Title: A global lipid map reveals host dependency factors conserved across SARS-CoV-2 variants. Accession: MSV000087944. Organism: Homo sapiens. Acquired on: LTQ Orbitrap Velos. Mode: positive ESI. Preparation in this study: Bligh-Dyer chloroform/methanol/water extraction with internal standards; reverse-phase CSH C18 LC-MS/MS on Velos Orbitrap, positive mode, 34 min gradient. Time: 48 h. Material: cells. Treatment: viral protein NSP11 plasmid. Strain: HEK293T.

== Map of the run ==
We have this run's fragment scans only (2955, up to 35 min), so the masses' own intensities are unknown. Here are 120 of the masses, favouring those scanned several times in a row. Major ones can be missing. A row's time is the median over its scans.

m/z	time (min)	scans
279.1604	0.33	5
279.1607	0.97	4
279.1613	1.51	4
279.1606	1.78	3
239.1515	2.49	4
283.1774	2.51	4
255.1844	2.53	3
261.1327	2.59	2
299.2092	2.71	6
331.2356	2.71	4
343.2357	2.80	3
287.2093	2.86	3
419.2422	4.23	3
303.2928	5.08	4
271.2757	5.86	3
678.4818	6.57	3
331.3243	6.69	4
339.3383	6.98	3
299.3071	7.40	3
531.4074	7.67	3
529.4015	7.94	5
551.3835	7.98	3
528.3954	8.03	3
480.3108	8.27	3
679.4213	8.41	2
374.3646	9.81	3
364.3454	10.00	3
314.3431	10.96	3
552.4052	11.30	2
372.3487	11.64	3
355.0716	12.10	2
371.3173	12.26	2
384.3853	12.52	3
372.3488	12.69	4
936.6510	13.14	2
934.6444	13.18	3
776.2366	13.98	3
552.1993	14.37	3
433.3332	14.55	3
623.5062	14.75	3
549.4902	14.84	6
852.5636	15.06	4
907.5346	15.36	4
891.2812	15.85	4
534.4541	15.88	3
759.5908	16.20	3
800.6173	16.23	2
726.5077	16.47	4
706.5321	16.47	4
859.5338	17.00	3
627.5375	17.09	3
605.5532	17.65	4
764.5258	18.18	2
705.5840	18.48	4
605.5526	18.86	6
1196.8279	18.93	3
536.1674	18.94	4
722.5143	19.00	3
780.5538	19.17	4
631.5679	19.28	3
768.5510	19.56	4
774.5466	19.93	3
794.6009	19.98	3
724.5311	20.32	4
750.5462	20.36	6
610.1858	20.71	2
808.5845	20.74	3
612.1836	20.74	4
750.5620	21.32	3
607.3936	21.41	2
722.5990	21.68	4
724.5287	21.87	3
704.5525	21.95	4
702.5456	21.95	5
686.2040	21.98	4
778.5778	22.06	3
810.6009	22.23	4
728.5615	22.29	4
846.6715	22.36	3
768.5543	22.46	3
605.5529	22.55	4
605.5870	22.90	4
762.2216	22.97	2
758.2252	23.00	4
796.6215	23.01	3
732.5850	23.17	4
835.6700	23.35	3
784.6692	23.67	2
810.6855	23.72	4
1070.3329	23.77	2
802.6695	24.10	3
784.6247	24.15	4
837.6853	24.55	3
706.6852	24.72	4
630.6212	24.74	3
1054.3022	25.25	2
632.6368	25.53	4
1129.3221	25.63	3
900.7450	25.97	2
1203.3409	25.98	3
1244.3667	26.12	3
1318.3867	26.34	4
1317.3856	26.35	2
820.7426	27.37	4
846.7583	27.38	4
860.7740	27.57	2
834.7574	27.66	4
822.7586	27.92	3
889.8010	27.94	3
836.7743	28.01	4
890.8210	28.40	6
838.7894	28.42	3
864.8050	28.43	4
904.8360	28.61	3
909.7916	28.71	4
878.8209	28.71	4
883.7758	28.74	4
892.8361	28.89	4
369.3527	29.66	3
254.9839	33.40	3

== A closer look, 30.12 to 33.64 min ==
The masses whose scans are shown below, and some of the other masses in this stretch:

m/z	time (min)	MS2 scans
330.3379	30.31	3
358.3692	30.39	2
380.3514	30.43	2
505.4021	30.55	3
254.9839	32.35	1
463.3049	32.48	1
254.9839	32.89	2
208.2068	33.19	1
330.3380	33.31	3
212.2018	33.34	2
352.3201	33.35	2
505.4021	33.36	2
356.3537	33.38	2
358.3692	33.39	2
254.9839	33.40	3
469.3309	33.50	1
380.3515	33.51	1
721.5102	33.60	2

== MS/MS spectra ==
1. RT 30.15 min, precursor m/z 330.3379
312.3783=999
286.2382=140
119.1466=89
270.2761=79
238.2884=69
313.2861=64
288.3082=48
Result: Tentative composition C20H44NO2+. Much of the strong signal is not assigned to this ion.

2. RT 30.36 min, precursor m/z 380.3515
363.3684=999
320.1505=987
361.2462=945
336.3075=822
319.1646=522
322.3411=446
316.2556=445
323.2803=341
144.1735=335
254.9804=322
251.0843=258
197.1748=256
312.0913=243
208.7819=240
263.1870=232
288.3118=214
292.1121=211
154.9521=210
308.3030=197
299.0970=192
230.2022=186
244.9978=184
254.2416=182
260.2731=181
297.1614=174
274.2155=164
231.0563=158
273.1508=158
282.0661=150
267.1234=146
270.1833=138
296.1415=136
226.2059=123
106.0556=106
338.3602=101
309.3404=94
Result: Tentative composition C22H47NNaO2+. Another ion of the same compound would help confirm this. Much of the strong signal is not assigned to this ion.

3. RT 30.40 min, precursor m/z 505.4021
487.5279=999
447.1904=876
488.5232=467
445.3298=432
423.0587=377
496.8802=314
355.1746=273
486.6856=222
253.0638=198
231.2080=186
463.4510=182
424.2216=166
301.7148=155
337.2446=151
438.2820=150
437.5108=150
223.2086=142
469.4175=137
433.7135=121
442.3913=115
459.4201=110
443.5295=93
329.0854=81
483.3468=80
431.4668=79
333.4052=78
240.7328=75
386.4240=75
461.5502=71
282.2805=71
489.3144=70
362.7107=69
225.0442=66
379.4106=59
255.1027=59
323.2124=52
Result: Tentative composition C30H53N2O4+. A better scan would help confirm this. Much of the strong signal is not assigned to this ion.

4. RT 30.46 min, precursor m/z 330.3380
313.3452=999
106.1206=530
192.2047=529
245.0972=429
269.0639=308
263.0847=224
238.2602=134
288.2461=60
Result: Tentative composition C20H44NO2+. Much of the strong signal is not assigned to this ion.

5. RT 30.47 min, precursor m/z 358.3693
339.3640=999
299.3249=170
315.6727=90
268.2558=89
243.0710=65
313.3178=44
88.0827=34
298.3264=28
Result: Tentative composition C22H48NO2+. Much of the strong signal is not assigned to this ion.

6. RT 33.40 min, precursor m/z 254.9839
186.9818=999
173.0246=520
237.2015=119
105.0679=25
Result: Reads as salt cluster ion (C5H7O6Na4+). A better scan would help confirm this.

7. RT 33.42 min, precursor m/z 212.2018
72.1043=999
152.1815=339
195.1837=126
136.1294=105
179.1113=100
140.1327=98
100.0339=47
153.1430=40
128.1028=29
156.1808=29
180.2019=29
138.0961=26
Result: Tentative composition C13H26NO+. A better scan would help confirm this. Much of the strong signal is not assigned to this ion.

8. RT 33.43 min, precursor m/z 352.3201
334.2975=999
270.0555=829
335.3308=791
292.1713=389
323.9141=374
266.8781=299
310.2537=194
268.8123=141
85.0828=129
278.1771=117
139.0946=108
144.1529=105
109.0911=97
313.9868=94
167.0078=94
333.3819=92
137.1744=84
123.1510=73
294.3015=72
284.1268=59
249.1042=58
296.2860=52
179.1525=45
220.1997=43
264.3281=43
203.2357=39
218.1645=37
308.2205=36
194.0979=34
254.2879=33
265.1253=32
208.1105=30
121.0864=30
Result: Tentative composition C20H43NNaO2+. Another ion of the same compound would help confirm this. Much of the strong signal is not assigned to this ion.

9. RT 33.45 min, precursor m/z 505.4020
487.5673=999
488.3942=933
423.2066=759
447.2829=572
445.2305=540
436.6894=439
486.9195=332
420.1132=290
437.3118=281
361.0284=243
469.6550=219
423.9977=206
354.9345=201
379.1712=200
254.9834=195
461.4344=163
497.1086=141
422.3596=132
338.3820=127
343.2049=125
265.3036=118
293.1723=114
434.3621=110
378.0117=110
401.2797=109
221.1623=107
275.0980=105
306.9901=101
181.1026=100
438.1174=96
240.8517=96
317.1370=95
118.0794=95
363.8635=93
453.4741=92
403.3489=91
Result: Tentative composition C30H53N2O4+. A better scan would help confirm this. Much of the strong signal is not assigned to this ion.

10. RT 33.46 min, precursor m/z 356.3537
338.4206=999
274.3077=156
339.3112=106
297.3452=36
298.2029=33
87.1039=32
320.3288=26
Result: Composition C22H46NO2+; not identified further. Much of the strong signal is not assigned to this ion.

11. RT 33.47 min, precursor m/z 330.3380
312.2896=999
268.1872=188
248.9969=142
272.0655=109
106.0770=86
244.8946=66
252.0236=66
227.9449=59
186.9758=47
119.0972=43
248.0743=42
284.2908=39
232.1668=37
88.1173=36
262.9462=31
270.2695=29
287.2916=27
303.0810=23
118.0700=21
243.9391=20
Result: Tentative composition C20H44NO2+. Much of the strong signal is not assigned to this ion.

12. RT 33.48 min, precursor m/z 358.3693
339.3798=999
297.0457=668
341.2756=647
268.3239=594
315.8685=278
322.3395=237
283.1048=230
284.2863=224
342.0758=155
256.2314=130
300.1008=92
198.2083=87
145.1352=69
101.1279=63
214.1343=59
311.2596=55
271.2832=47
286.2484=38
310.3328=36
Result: Tentative composition C22H48NO2+.

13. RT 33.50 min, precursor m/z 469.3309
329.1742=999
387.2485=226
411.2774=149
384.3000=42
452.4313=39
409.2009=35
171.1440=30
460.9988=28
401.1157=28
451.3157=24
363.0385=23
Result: Ion C28H46NaO4+, likely [M+Na]+ of C28H46O4; structure open. Likely class: Benzene and substituted derivatives.
Ranked candidates for C28H46O4 [M+Na]+:
bis(2-propylheptyl) benzene-1,2-dicarboxylate, CCCCCC(CCC)COC(=O)c1ccccc1C(=O)OCC(CCC)CCCCC: 6%
Didecyl phthalate, CCCCCCCCCCOC(=O)c1ccccc1C(=O)OCCCCCCCCCC: 3%
bis(5-methyl-2-propan-2-ylhexyl) benzene-1,2-dicarboxylate, CC(C)CCC(COC(=O)c1ccccc1C(=O)OCC(CCC(C)C)C(C)C)C(C)C: 3%
other: 88%
Assigned peaks:
m/z 329.1742 C18H26NaO4+

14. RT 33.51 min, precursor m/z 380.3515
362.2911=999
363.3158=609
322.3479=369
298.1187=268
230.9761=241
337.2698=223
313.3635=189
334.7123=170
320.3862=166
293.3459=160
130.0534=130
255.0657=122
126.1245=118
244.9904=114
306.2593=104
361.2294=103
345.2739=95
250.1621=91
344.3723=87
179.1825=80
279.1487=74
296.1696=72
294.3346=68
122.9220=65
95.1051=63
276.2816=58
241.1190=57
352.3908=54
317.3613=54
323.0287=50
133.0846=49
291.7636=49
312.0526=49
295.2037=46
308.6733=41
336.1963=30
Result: Tentative composition C22H47NNaO2+. Another ion of the same compound would help confirm this. Much of the strong signal is not assigned to this ion.

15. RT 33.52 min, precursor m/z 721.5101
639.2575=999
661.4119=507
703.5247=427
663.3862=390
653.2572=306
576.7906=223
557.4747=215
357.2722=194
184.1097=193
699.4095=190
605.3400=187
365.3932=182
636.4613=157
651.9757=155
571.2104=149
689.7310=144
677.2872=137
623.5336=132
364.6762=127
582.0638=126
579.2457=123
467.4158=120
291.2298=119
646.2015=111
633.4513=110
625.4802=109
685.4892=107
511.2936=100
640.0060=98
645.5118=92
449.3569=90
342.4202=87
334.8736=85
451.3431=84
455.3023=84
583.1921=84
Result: Losses from the precursor: 2 H2O to 685.4892, H3PO4 to 623.5336.

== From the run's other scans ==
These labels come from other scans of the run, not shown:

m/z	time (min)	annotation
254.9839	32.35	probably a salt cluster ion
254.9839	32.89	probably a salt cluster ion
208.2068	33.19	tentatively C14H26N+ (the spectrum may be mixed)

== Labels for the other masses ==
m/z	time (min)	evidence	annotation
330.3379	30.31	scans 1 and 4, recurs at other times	tentatively C20H44NO2+ (the spectrum may be mixed) (perhaps background, or a peak's tail)
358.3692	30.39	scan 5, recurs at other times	tentatively C22H48NO2+ (the spectrum may be mixed) (perhaps background, or a peak's tail)
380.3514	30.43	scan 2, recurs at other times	tentatively C22H47NNaO2+ (the spectrum may be mixed) (perhaps background, or a peak's tail)
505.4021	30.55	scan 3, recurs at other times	tentatively C30H53N2O4+ (the spectrum may be mixed) (perhaps background, or a peak's tail)
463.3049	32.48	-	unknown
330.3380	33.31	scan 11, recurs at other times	tentatively C20H44NO2+ (the spectrum may be mixed) (perhaps background, or a peak's tail)
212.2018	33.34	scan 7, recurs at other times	tentatively C13H26NO+ (the spectrum may be mixed) (perhaps background, or a peak's tail)
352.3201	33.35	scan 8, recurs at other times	tentatively C20H43NNaO2+ (the spectrum may be mixed) (perhaps background, or a peak's tail)
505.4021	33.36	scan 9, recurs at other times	tentatively C30H53N2O4+ (the spectrum may be mixed) (perhaps background, or a peak's tail)
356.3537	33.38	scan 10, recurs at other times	probably C22H46NO2+ (the spectrum may be mixed) (perhaps background, or a peak's tail)
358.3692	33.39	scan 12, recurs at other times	tentatively C22H48NO2+ (perhaps background, or a peak's tail)
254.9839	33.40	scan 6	probably a salt cluster ion
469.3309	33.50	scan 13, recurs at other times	probably C28H46O4 [M+Na]+ (perhaps background, or a peak's tail)
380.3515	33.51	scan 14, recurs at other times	tentatively C22H47NNaO2+ (the spectrum may be mixed) (perhaps background, or a peak's tail)
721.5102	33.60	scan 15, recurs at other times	unknown (perhaps background, or a peak's tail)